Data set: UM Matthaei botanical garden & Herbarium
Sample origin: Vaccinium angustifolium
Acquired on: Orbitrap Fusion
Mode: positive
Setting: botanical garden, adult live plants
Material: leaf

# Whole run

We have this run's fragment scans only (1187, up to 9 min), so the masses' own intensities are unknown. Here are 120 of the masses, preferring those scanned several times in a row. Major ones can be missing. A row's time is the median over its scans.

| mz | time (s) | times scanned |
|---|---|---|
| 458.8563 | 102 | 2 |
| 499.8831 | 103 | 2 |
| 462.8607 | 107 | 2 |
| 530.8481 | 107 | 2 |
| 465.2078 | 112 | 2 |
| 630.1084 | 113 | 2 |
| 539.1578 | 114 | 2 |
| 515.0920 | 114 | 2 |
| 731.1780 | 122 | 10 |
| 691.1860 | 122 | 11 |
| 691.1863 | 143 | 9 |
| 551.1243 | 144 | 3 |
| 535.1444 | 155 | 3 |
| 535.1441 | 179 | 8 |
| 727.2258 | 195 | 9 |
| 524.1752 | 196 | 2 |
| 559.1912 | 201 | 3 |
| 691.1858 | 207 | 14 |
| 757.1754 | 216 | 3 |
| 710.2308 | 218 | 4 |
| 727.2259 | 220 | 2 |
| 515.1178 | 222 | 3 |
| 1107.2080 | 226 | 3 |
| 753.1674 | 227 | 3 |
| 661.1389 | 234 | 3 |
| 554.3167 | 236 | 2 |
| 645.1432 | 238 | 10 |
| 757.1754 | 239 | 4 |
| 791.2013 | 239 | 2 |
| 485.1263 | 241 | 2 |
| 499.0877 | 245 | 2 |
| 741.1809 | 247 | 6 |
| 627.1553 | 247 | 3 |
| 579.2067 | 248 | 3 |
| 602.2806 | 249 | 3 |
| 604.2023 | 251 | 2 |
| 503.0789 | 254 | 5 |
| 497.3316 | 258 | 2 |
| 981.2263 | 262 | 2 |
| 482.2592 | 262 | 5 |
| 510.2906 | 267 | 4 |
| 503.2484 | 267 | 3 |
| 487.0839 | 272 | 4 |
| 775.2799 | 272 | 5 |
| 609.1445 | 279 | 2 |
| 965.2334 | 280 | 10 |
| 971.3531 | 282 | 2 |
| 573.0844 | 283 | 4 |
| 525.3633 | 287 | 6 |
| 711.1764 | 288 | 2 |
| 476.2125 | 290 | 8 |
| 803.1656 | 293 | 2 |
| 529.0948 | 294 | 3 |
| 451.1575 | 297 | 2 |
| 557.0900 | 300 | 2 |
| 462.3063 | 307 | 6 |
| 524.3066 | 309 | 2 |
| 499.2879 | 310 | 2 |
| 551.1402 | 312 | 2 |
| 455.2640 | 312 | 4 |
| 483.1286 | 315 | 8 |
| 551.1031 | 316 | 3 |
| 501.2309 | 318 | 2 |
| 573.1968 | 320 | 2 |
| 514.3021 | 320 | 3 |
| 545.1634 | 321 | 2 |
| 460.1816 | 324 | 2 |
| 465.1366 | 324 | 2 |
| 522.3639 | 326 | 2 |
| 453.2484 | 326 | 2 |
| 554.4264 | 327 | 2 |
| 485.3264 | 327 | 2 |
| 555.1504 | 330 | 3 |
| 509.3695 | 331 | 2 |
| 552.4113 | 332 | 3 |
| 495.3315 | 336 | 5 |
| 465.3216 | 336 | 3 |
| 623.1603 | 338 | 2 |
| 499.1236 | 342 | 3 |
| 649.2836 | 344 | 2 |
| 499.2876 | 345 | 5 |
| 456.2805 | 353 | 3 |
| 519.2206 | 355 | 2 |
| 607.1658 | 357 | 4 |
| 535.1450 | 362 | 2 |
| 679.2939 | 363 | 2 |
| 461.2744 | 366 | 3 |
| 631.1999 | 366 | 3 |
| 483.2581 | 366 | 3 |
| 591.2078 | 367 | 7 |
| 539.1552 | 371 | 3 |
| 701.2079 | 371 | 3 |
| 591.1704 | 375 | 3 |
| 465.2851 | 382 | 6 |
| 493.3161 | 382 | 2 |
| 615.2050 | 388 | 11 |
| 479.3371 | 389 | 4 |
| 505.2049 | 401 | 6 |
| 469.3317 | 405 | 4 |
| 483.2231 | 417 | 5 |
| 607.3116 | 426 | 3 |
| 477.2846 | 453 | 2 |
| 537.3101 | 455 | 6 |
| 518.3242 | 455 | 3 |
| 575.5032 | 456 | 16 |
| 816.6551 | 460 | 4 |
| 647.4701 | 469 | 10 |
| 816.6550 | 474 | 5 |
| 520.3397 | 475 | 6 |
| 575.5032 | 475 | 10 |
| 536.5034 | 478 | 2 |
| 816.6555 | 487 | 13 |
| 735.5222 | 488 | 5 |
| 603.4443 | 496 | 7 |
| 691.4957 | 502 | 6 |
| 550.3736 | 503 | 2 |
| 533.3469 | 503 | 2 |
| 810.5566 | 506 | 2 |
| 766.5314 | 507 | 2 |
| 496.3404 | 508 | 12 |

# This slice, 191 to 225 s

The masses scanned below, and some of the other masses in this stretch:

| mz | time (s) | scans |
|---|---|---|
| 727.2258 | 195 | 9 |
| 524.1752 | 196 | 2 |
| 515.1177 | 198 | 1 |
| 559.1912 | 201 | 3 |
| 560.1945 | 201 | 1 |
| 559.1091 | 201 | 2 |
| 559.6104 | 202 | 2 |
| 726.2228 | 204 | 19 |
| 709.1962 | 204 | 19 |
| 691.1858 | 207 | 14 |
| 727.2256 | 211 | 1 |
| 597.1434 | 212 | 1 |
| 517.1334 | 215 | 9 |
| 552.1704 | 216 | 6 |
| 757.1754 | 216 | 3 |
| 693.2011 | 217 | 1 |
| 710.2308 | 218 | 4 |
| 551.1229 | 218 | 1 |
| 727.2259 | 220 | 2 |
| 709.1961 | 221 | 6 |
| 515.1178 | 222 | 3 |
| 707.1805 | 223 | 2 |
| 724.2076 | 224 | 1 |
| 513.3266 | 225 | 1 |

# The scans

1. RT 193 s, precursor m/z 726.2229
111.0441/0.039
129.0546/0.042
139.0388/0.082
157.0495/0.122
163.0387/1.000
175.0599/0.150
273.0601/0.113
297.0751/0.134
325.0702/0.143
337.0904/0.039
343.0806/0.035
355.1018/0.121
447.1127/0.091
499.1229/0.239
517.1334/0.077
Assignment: C32H40NO18+; most likely C32H36O18 as [M+NH4]+. No structure assigned. Estimated probability 0.99.
Peaks: m/z 129.0546 C6H9O3+; m/z 139.0388 C7H7O3+; m/z 157.0495 C7H9O4+; m/z 163.0387 C9H7O3+; m/z 175.0599 C7H11O5+; m/z 273.0601 C11H13O8+; m/z 297.0751 C17H13O5+; m/z 325.0702 C18H13O6+; m/z 355.1018 C16H19O9+; m/z 447.1127 C18H23O13+; m/z 499.1229 C25H23O11+; m/z 517.1334 C25H25O12+
Candidates for C32H36O18 [M+NH4]+, with the chance of each: O=C(OC1CC(O)(C(=O)O)CC(O)C1O)C1C(C(=O)OC2CC(O)(C(=O)O)CC(O)C2O)C(c2ccc(O)c(O)c2)C1c1ccc(O)c(O)c1, p=11%; not listed, p=89%

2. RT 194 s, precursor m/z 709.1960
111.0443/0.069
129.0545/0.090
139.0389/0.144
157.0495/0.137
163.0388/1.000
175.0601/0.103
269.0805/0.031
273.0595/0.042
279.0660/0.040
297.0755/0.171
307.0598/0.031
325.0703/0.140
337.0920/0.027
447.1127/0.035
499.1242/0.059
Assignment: C32H37O18+; most likely C32H36O18 as [M+H]+. No structure assigned. Estimated probability 0.90.
Peaks: m/z 111.0443 C6H7O2+; m/z 129.0545 C6H9O3+; m/z 139.0389 C7H7O3+; m/z 157.0495 C7H9O4+; m/z 163.0388 C9H7O3+; m/z 175.0601 C7H11O5+; m/z 279.0660 C17H11O4+; m/z 297.0755 C17H13O5+; m/z 325.0703 C18H13O6+; m/z 499.1242 C25H23O11+

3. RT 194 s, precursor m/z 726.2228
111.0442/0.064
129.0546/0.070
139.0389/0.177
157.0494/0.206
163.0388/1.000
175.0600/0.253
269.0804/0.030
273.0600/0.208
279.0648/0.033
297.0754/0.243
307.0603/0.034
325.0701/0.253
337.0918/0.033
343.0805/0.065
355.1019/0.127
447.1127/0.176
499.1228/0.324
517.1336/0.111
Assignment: C32H40NO18+; most likely C32H36O18 as [M+NH4]+. No structure assigned. Estimated probability 0.94.
Peaks: m/z 111.0442 C6H7O2+; m/z 129.0546 C6H9O3+; m/z 139.0389 C7H7O3+; m/z 157.0494 C7H9O4+; m/z 163.0388 C9H7O3+; m/z 175.0600 C7H11O5+; m/z 273.0600 C11H13O8+; m/z 297.0754 C17H13O5+; m/z 325.0701 C18H13O6+; m/z 343.0805 C18H15O7+; m/z 355.1019 C16H19O9+; m/z 447.1127 C18H23O13+; m/z 499.1228 C25H23O11+; m/z 517.1336 C25H25O12+
Candidates for C32H36O18 [M+NH4]+, with the chance of each: O=C(OC1CC(O)(C(=O)O)CC(O)C1O)C1C(C(=O)OC2CC(O)(C(=O)O)CC(O)C2O)C(c2ccc(O)c(O)c2)C1c1ccc(O)c(O)c1, p=17%; not listed, p=83%

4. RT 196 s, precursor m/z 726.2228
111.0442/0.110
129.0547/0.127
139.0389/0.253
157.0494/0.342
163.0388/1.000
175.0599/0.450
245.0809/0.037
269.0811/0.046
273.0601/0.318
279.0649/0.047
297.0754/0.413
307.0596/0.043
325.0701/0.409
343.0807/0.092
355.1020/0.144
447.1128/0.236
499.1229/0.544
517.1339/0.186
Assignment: C32H40NO18+; most likely C32H36O18 as [M+NH4]+. No structure assigned. Estimated probability 0.94.
Peaks: m/z 111.0442 C6H7O2+; m/z 129.0547 C6H9O3+; m/z 139.0389 C7H7O3+; m/z 157.0494 C7H9O4+; m/z 163.0388 C9H7O3+; m/z 175.0599 C7H11O5+; m/z 269.0811 C16H13O4+; m/z 273.0601 C11H13O8+; m/z 279.0649 C17H11O4+; m/z 297.0754 C17H13O5+; m/z 307.0596 C18H11O5+; m/z 325.0701 C18H13O6+; m/z 343.0807 C18H15O7+; m/z 355.1020 C16H19O9+; m/z 447.1128 C18H23O13+; m/z 499.1229 C25H23O11+; m/z 517.1339 C25H25O12+
Candidates for C32H36O18 [M+NH4]+, with the chance of each: O=C(OC1CC(O)(C(=O)O)CC(O)C1O)C1C(C(=O)OC2CC(O)(C(=O)O)CC(O)C2O)C(c2ccc(O)c(O)c2)C1c1ccc(O)c(O)c1, p=17%; not listed, p=83%

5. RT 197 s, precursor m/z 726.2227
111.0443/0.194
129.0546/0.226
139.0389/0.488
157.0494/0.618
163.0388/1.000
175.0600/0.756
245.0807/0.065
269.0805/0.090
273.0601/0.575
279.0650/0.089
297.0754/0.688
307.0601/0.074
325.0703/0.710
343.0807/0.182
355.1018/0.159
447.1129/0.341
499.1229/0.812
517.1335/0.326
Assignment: C32H40NO18+; most likely C32H36O18 as [M+NH4]+. No structure assigned. Estimated probability 0.94.
Peaks: m/z 111.0443 C6H7O2+; m/z 129.0546 C6H9O3+; m/z 139.0389 C7H7O3+; m/z 157.0494 C7H9O4+; m/z 163.0388 C9H7O3+; m/z 175.0600 C7H11O5+; m/z 245.0807 C14H13O4+; m/z 269.0805 C16H13O4+; m/z 273.0601 C11H13O8+; m/z 279.0650 C17H11O4+; m/z 297.0754 C17H13O5+; m/z 307.0601 C18H11O5+; m/z 325.0703 C18H13O6+; m/z 343.0807 C18H15O7+; m/z 355.1018 C16H19O9+; m/z 447.1129 C18H23O13+; m/z 499.1229 C25H23O11+; m/z 517.1335 C25H25O12+
Candidates for C32H36O18 [M+NH4]+, with the chance of each: O=C(OC1CC(O)(C(=O)O)CC(O)C1O)C1C(C(=O)OC2CC(O)(C(=O)O)CC(O)C2O)C(c2ccc(O)c(O)c2)C1c1ccc(O)c(O)c1, p=17%; not listed, p=83%

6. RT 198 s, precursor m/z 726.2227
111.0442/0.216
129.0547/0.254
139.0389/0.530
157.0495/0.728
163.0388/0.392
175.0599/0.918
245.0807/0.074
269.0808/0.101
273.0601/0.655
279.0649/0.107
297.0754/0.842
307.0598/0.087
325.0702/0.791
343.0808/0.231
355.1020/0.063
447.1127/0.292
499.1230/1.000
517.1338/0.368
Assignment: C32H40NO18+; most likely C32H36O18 as [M+NH4]+. No structure assigned. Estimated probability 0.94.
Peaks: m/z 111.0442 C6H7O2+; m/z 129.0547 C6H9O3+; m/z 139.0389 C7H7O3+; m/z 157.0495 C7H9O4+; m/z 163.0388 C9H7O3+; m/z 175.0599 C7H11O5+; m/z 245.0807 C14H13O4+; m/z 269.0808 C16H13O4+; m/z 273.0601 C11H13O8+; m/z 279.0649 C17H11O4+; m/z 297.0754 C17H13O5+; m/z 307.0598 C18H11O5+; m/z 325.0702 C18H13O6+; m/z 343.0808 C18H15O7+; m/z 355.1020 C16H19O9+; m/z 447.1127 C18H23O13+; m/z 499.1230 C25H23O11+; m/z 517.1338 C25H25O12+
Candidates for C32H36O18 [M+NH4]+, with the chance of each: O=C(OC1CC(O)(C(=O)O)CC(O)C1O)C1C(C(=O)OC2CC(O)(C(=O)O)CC(O)C2O)C(c2ccc(O)c(O)c2)C1c1ccc(O)c(O)c1, p=17%; not listed, p=83%

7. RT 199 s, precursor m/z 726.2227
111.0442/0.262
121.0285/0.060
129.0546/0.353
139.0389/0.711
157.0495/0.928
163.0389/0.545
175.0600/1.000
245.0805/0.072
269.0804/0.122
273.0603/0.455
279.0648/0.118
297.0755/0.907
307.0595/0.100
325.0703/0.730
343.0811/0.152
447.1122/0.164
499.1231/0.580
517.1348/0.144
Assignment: C32H40NO18+; most likely C32H36O18 as [M+NH4]+. No structure assigned. Estimated probability 0.94.
Peaks: m/z 111.0442 C6H7O2+; m/z 121.0285 C7H5O2+; m/z 129.0546 C6H9O3+; m/z 139.0389 C7H7O3+; m/z 157.0495 C7H9O4+; m/z 163.0389 C9H7O3+; m/z 175.0600 C7H11O5+; m/z 245.0805 C14H13O4+; m/z 269.0804 C16H13O4+; m/z 273.0603 C11H13O8+; m/z 279.0648 C17H11O4+; m/z 297.0755 C17H13O5+; m/z 307.0595 C18H11O5+; m/z 325.0703 C18H13O6+; m/z 343.0811 C18H15O7+; m/z 447.1122 C18H23O13+; m/z 499.1231 C25H23O11+; m/z 517.1348 C25H25O12+
Candidates for C32H36O18 [M+NH4]+, with the chance of each: O=C(OC1CC(O)(C(=O)O)CC(O)C1O)C1C(C(=O)OC2CC(O)(C(=O)O)CC(O)C2O)C(c2ccc(O)c(O)c2)C1c1ccc(O)c(O)c1, p=17%; not listed, p=83%

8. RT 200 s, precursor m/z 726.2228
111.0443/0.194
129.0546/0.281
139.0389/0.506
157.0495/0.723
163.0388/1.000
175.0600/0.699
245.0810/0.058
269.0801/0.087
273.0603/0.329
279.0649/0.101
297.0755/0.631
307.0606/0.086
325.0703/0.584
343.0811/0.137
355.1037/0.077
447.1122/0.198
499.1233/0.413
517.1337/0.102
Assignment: C32H40NO18+; most likely C32H36O18 as [M+NH4]+. No structure assigned. Estimated probability 0.94.
Peaks: m/z 111.0443 C6H7O2+; m/z 129.0546 C6H9O3+; m/z 139.0389 C7H7O3+; m/z 157.0495 C7H9O4+; m/z 163.0388 C9H7O3+; m/z 175.0600 C7H11O5+; m/z 245.0810 C14H13O4+; m/z 269.0801 C16H13O4+; m/z 273.0603 C11H13O8+; m/z 279.0649 C17H11O4+; m/z 297.0755 C17H13O5+; m/z 307.0606 C18H11O5+; m/z 325.0703 C18H13O6+; m/z 343.0811 C18H15O7+; m/z 355.1037 C16H19O9+; m/z 447.1122 C18H23O13+; m/z 499.1233 C25H23O11+; m/z 517.1337 C25H25O12+
Candidates for C32H36O18 [M+NH4]+, with the chance of each: O=C(OC1CC(O)(C(=O)O)CC(O)C1O)C1C(C(=O)OC2CC(O)(C(=O)O)CC(O)C2O)C(c2ccc(O)c(O)c2)C1c1ccc(O)c(O)c1, p=17%; not listed, p=83%

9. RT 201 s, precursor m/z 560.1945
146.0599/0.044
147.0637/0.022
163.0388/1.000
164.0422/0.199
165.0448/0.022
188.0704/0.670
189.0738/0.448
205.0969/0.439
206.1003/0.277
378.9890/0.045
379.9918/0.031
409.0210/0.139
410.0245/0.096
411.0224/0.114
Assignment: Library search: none. Formula: undetermined.

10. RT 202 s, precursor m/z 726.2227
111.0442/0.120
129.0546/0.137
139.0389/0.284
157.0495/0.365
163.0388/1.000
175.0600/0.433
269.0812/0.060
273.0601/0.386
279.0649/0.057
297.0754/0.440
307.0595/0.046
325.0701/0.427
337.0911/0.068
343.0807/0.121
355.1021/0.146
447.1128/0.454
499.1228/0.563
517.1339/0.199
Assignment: C32H40NO18+; most likely C32H36O18 as [M+NH4]+. No structure assigned. Estimated probability 0.94.
Peaks: m/z 111.0442 C6H7O2+; m/z 129.0546 C6H9O3+; m/z 139.0389 C7H7O3+; m/z 157.0495 C7H9O4+; m/z 163.0388 C9H7O3+; m/z 175.0600 C7H11O5+; m/z 269.0812 C16H13O4+; m/z 273.0601 C11H13O8+; m/z 279.0649 C17H11O4+; m/z 297.0754 C17H13O5+; m/z 307.0595 C18H11O5+; m/z 325.0701 C18H13O6+; m/z 337.0911 C16H17O8+; m/z 343.0807 C18H15O7+; m/z 355.1021 C16H19O9+; m/z 447.1128 C18H23O13+; m/z 499.1228 C25H23O11+; m/z 517.1339 C25H25O12+
Candidates for C32H36O18 [M+NH4]+, with the chance of each: O=C(OC1CC(O)(C(=O)O)CC(O)C1O)C1C(C(=O)OC2CC(O)(C(=O)O)CC(O)C2O)C(c2ccc(O)c(O)c2)C1c1ccc(O)c(O)c1, p=17%; not listed, p=83%

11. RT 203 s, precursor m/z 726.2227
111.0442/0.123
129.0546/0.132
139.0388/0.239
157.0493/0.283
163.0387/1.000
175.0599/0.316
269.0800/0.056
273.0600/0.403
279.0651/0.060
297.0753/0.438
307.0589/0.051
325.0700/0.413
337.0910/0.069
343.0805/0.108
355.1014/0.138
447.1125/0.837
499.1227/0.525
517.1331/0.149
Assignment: C32H40NO18+; most likely C32H36O18 as [M+NH4]+. No structure assigned. Estimated probability 0.94.
Peaks: m/z 111.0442 C6H7O2+; m/z 129.0546 C6H9O3+; m/z 139.0388 C7H7O3+; m/z 157.0493 C7H9O4+; m/z 163.0387 C9H7O3+; m/z 175.0599 C7H11O5+; m/z 269.0800 C16H13O4+; m/z 273.0600 C11H13O8+; m/z 279.0651 C17H11O4+; m/z 297.0753 C17H13O5+; m/z 325.0700 C18H13O6+; m/z 337.0910 C16H17O8+; m/z 343.0805 C18H15O7+; m/z 355.1014 C16H19O9+; m/z 447.1125 C18H23O13+; m/z 499.1227 C25H23O11+; m/z 517.1331 C25H25O12+
Candidates for C32H36O18 [M+NH4]+, with the chance of each: O=C(OC1CC(O)(C(=O)O)CC(O)C1O)C1C(C(=O)OC2CC(O)(C(=O)O)CC(O)C2O)C(c2ccc(O)c(O)c2)C1c1ccc(O)c(O)c1, p=17%; not listed, p=83%

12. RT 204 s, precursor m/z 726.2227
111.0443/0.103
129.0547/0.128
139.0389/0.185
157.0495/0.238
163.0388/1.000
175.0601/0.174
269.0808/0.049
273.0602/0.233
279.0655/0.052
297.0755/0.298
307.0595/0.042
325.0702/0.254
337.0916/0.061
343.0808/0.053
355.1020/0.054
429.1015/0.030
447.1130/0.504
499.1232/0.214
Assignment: C32H40NO18+; most likely C32H36O18 as [M+NH4]+. No structure assigned. Estimated probability 0.94.
Peaks: m/z 111.0443 C6H7O2+; m/z 129.0547 C6H9O3+; m/z 139.0389 C7H7O3+; m/z 157.0495 C7H9O4+; m/z 163.0388 C9H7O3+; m/z 175.0601 C7H11O5+; m/z 269.0808 C16H13O4+; m/z 273.0602 C11H13O8+; m/z 279.0655 C17H11O4+; m/z 297.0755 C17H13O5+; m/z 307.0595 C18H11O5+; m/z 325.0702 C18H13O6+; m/z 337.0916 C16H17O8+; m/z 343.0808 C18H15O7+; m/z 355.1020 C16H19O9+; m/z 447.1130 C18H23O13+; m/z 499.1232 C25H23O11+
Candidates for C32H36O18 [M+NH4]+, with the chance of each: O=C(OC1CC(O)(C(=O)O)CC(O)C1O)C1C(C(=O)OC2CC(O)(C(=O)O)CC(O)C2O)C(c2ccc(O)c(O)c2)C1c1ccc(O)c(O)c1, p=17%; not listed, p=83%

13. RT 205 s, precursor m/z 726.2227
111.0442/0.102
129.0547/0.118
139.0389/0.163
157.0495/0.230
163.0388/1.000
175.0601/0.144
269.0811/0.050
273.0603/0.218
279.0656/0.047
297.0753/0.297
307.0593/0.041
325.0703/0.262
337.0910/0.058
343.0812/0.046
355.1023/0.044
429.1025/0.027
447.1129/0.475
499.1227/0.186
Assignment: C32H40NO18+; most likely C32H36O18 as [M+NH4]+. No structure assigned. Estimated probability 0.94.
Peaks: m/z 111.0442 C6H7O2+; m/z 129.0547 C6H9O3+; m/z 139.0389 C7H7O3+; m/z 157.0495 C7H9O4+; m/z 163.0388 C9H7O3+; m/z 175.0601 C7H11O5+; m/z 269.0811 C16H13O4+; m/z 273.0603 C11H13O8+; m/z 279.0656 C17H11O4+; m/z 297.0753 C17H13O5+; m/z 307.0593 C18H11O5+; m/z 325.0703 C18H13O6+; m/z 337.0910 C16H17O8+; m/z 343.0812 C18H15O7+; m/z 355.1023 C16H19O9+; m/z 447.1129 C18H23O13+; m/z 499.1227 C25H23O11+
Candidates for C32H36O18 [M+NH4]+, with the chance of each: O=C(OC1CC(O)(C(=O)O)CC(O)C1O)C1C(C(=O)OC2CC(O)(C(=O)O)CC(O)C2O)C(c2ccc(O)c(O)c2)C1c1ccc(O)c(O)c1, p=17%; not listed, p=83%

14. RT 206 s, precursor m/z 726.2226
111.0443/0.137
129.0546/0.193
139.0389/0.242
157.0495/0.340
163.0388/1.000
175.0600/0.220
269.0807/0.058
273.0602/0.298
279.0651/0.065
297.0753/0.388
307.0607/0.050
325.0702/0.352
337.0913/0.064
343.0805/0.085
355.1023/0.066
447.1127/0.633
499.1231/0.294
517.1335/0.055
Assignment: C32H40NO18+; most likely C32H36O18 as [M+NH4]+. No structure assigned. Estimated probability 0.94.
Peaks: m/z 111.0443 C6H7O2+; m/z 129.0546 C6H9O3+; m/z 139.0389 C7H7O3+; m/z 157.0495 C7H9O4+; m/z 163.0388 C9H7O3+; m/z 175.0600 C7H11O5+; m/z 269.0807 C16H13O4+; m/z 273.0602 C11H13O8+; m/z 279.0651 C17H11O4+; m/z 297.0753 C17H13O5+; m/z 307.0607 C18H11O5+; m/z 325.0702 C18H13O6+; m/z 337.0913 C16H17O8+; m/z 343.0805 C18H15O7+; m/z 355.1023 C16H19O9+; m/z 447.1127 C18H23O13+; m/z 499.1231 C25H23O11+; m/z 517.1335 C25H25O12+
Candidates for C32H36O18 [M+NH4]+, with the chance of each: O=C(OC1CC(O)(C(=O)O)CC(O)C1O)C1C(C(=O)OC2CC(O)(C(=O)O)CC(O)C2O)C(c2ccc(O)c(O)c2)C1c1ccc(O)c(O)c1, p=17%; not listed, p=83%

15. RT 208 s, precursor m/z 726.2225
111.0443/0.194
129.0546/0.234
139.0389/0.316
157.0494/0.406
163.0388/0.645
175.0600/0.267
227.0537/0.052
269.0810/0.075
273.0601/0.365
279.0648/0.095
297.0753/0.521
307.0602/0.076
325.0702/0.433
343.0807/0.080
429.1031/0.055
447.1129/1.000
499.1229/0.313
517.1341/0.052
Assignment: C32H40NO18+; most likely C32H36O18 as [M+NH4]+. No structure assigned. Estimated probability 0.94.
Peaks: m/z 111.0443 C6H7O2+; m/z 129.0546 C6H9O3+; m/z 139.0389 C7H7O3+; m/z 157.0494 C7H9O4+; m/z 163.0388 C9H7O3+; m/z 175.0600 C7H11O5+; m/z 269.0810 C16H13O4+; m/z 273.0601 C11H13O8+; m/z 279.0648 C17H11O4+; m/z 297.0753 C17H13O5+; m/z 307.0602 C18H11O5+; m/z 325.0702 C18H13O6+; m/z 343.0807 C18H15O7+; m/z 429.1031 C18H21O12+; m/z 447.1129 C18H23O13+; m/z 499.1229 C25H23O11+; m/z 517.1341 C25H25O12+
Candidates for C32H36O18 [M+NH4]+, with the chance of each: O=C(OC1CC(O)(C(=O)O)CC(O)C1O)C1C(C(=O)OC2CC(O)(C(=O)O)CC(O)C2O)C(c2ccc(O)c(O)c2)C1c1ccc(O)c(O)c1, p=17%; not listed, p=83%

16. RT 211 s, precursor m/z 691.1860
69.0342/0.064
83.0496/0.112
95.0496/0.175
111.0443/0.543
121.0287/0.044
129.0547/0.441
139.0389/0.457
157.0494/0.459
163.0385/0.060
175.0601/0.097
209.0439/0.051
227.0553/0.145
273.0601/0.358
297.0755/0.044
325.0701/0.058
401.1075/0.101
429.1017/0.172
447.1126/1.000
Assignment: Best ion formula, uncertain: C32H35O17+. Estimated probability 0.64.
Peaks: m/z 69.0342 C4H5O+; m/z 83.0496 C5H7O+; m/z 95.0496 C6H7O+; m/z 111.0443 C6H7O2+; m/z 121.0287 C7H5O2+; m/z 129.0547 C6H9O3+; m/z 139.0389 C7H7O3+; m/z 157.0494 C7H9O4+; m/z 163.0385 C9H7O3+; m/z 175.0601 C7H11O5+; m/z 209.0439 C10H9O5+; m/z 227.0553 C10H11O6+; m/z 273.0601 C11H13O8+; m/z 297.0755 C17H13O5+; m/z 325.0701 C18H13O6+; m/z 401.1075 C17H21O11+; m/z 429.1017 C18H21O12+; m/z 447.1126 C18H23O13+

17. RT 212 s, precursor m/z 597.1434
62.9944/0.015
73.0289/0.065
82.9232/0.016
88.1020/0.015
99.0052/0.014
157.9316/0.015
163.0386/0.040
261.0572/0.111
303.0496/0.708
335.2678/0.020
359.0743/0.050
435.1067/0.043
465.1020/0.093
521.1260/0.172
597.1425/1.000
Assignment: Best ion formula, uncertain: C26H29O16+. Estimated probability 0.79.
Peaks: m/z 73.0289 C3H5O2+; m/z 163.0386 C9H7O3+; m/z 303.0496 C15H11O7+; m/z 435.1067 C24H19O8+; m/z 465.1020 C21H21O12+ loss of C5H8O4; m/z 597.1425 C26H29O16+ (precursor)

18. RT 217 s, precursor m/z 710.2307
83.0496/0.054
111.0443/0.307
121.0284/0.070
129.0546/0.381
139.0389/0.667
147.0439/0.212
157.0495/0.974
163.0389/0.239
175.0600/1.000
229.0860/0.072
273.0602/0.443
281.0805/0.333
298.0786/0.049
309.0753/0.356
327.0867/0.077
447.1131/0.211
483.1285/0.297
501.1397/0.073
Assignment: C32H40NO17+; most likely C32H36O17 as [M+NH4]+. No structure assigned. Estimated probability 0.95.
Peaks: m/z 83.0496 C5H7O+; m/z 111.0443 C6H7O2+; m/z 121.0284 C7H5O2+; m/z 129.0546 C6H9O3+; m/z 139.0389 C7H7O3+; m/z 147.0439 C9H7O2+; m/z 157.0495 C7H9O4+; m/z 163.0389 C9H7O3+; m/z 175.0600 C7H11O5+; m/z 229.0860 C14H13O3+; m/z 273.0602 C11H13O8+; m/z 281.0805 C17H13O4+; m/z 309.0753 C18H13O5+; m/z 327.0867 C18H15O6+; m/z 447.1131 C18H23O13+; m/z 483.1285 C25H23O10+; m/z 501.1397 C25H25O11+

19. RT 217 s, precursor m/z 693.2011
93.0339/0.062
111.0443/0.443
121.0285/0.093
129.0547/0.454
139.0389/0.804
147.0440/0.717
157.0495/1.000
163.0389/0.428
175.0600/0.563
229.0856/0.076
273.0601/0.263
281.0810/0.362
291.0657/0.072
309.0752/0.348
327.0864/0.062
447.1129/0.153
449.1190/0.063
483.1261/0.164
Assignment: C32H37O17+; most likely C32H36O17 as [M+H]+. No structure assigned. Estimated probability 0.93.
Peaks: m/z 93.0339 C6H5O+; m/z 111.0443 C6H7O2+; m/z 121.0285 C7H5O2+; m/z 129.0547 C6H9O3+; m/z 139.0389 C7H7O3+; m/z 147.0440 C9H7O2+; m/z 157.0495 C7H9O4+; m/z 163.0389 C9H7O3+; m/z 175.0600 C7H11O5+; m/z 229.0856 C14H13O3+; m/z 273.0601 C11H13O8+; m/z 281.0810 C17H13O4+; m/z 291.0657 C18H11O4+; m/z 309.0752 C18H13O5+; m/z 327.0864 C18H15O6+; m/z 447.1129 C18H23O13+

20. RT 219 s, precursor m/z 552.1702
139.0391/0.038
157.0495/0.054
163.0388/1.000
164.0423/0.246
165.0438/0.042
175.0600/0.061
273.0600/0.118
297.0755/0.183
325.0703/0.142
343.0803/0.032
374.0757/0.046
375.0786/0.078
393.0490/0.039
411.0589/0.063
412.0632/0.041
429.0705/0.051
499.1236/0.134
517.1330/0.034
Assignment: C25H30NO13+; most likely C25H26O13 as [M+NH4]+. No structure assigned. Estimated probability 0.95.
Peaks: m/z 157.0495 C7H9O4+; m/z 163.0388 C9H7O3+; m/z 175.0600 C7H11O5+; m/z 273.0600 C11H13O8+; m/z 297.0755 C17H13O5+; m/z 325.0703 C18H13O6+; m/z 499.1236 C25H23O11+ loss of 2 H2O + NH3

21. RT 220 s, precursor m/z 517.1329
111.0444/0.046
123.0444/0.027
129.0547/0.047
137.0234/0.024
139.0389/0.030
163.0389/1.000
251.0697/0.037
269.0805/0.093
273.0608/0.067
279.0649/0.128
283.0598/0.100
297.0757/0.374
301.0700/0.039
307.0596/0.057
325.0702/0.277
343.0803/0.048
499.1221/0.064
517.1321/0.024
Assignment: [M+H]+ of C25H24O12; a weak lead is Isochlorogenic acid A, O=C(C=Cc1ccc(O)c(O)c1)OC1CC(O)(C(=O)O)CC(OC(=O)C=Cc2ccc(O)c(O)c2)C1O or something close to it. Estimated probability 0.56.
Peaks: m/z 111.0444 C6H7O2+; m/z 129.0547 C6H9O3+; m/z 163.0389 C9H7O3+; m/z 269.0805 C16H13O4+; m/z 273.0608 C11H13O8+; m/z 279.0649 C17H11O4+; m/z 283.0598 C16H11O5+; m/z 297.0757 C17H13O5+; m/z 307.0596 C18H11O5+; m/z 325.0702 C18H13O6+ loss of C7H12O6; m/z 343.0803 C18H15O7+ loss of C7H10O5; m/z 499.1221 C25H23O11+ loss of H2O; m/z 517.1321 C25H25O12+ (precursor)

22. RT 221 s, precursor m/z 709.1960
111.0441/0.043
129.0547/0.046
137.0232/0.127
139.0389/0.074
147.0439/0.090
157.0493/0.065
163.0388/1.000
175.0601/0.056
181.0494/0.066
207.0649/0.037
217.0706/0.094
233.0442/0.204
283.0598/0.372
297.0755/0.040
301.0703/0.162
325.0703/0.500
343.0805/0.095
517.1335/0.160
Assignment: Composition C32H37O18+; not identified further. Another ion of the same compound would help confirm this. Estimated probability 0.92.
Peaks: m/z 111.0441 C6H7O2+; m/z 129.0547 C6H9O3+; m/z 137.0232 C7H5O3+; m/z 139.0389 C7H7O3+; m/z 147.0439 C9H7O2+; m/z 157.0493 C7H9O4+; m/z 163.0388 C9H7O3+; m/z 175.0601 C7H11O5+; m/z 181.0494 C9H9O4+; m/z 217.0706 C9H13O6+; m/z 233.0442 C12H9O5+; m/z 283.0598 C16H11O5+; m/z 297.0755 C17H13O5+; m/z 301.0703 C16H13O6+; m/z 325.0703 C18H13O6+; m/z 343.0805 C18H15O7+; m/z 517.1335 C25H25O12+ loss of C7H12O6

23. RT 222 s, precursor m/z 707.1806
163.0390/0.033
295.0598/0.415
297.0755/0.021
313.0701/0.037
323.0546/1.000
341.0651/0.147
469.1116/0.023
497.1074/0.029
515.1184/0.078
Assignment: C32H35O18+; most likely C32H34O18 as [M+H]+. No structure assigned. Estimated probability 0.77.
Peaks: m/z 295.0598 C17H11O5+; m/z 323.0546 C18H11O6+; m/z 341.0651 C18H13O7+; m/z 515.1184 C25H23O12+ loss of C7H12O6
Candidates for C32H34O18 [M+H]+, with the chance of each: O=C(C=Cc1cc(O)c2c(c1)C(C(=O)OC1CC(O)(C(=O)O)CC(O)C1O)C(c1ccc(O)c(O)c1)O2)OC1CC(O)(C(=O)O)CC(O)C1O, p=7%; O=C(OC1CC(O)(C(=O)O)CC(O)C1O)C1=Cc2cc(O)c(O)cc2C(c2ccc(O)c(O)c2)C1C(=O)OC1CC(O)(C(=O)O)CC(O)C1O, p=7%; O=C(C=Cc1cc(O)c(O)c(-c2cc(C=CC(=O)OC3CC(O)(C(=O)O)CC(O)C3O)cc(O)c2O)c1)OC1CC(O)(C(=O)O)CC(O)C1O, p=7%; O=C(C=Cc1ccc(O)c2c1C(C(=O)OC1CC(O)(C(=O)O)CC(O)C1O)C(c1ccc(O)c(O)c1)O2)OC1CC(O)(C(=O)O)CC(O)C1O, p=7%; O=C(C=Cc1cc(O)c(O)cc1-c1cc(O)c(O)cc1C=CC(=O)OC1CC(O)(C(=O)O)CC(O)C1O)OC1CC(O)(C(=O)O)CC(O)C1O, p=7%; not listed, p=65%

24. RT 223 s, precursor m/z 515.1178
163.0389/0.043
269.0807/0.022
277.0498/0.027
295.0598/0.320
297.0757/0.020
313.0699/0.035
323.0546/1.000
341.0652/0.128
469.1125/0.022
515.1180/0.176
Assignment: C25H23O12+; most likely C25H22O12 as [M+H]+. No structure assigned. Estimated probability 0.80.
Peaks: m/z 163.0389 C9H7O3+; m/z 295.0598 C17H11O5+; m/z 323.0546 C18H11O6+ loss of C7H12O6; m/z 341.0652 C18H13O7+ loss of C7H10O5; m/z 515.1180 C25H23O12+ (precursor)

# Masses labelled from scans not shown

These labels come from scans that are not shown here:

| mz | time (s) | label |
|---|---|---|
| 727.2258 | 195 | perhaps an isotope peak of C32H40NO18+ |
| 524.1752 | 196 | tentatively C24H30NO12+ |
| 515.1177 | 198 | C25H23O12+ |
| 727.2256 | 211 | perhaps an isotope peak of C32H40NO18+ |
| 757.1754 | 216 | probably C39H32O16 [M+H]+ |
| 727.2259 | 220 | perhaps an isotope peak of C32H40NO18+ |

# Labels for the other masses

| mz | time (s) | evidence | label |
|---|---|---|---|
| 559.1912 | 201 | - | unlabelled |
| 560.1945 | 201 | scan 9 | unlabelled |
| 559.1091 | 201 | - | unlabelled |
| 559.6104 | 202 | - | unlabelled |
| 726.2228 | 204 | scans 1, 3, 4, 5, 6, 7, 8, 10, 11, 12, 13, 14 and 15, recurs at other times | probably C32H36O18 [M+NH4]+ (perhaps background, or a peak's tail) |
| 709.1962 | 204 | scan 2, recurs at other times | probably C32H36O18 [M+H]+ (perhaps background, or a peak's tail) |
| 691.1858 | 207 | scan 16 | tentatively C32H35O17+ |
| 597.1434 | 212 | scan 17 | tentatively C26H29O16+ |
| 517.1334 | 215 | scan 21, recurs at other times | tentatively Isochlorogenic acid A or an isomer, C25H24O12 [M+H]+ (perhaps background, or a peak's tail) |
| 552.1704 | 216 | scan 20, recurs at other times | probably C25H26O13 [M+NH4]+ (perhaps background, or a peak's tail) |
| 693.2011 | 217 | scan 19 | probably C32H36O17 [M+H]+ |
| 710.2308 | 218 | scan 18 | probably C32H36O17 [M+NH4]+ |
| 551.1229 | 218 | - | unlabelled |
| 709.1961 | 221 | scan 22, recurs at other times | probably C32H37O18+ (perhaps background, or a peak's tail) |
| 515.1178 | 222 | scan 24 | probably C25H22O12 [M+H]+ |
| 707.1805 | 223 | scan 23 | probably C32H34O18 [M+H]+ |
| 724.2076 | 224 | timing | probably [M+NH4]+ of the molecule that gives 707.1805 (C32H34O18) |
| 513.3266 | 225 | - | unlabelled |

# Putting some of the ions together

- At 223 s, 2 masses probably come from one molecule, C32H34O18: 707.1805 [M+H]+ and 724.2076 [M+NH4]+.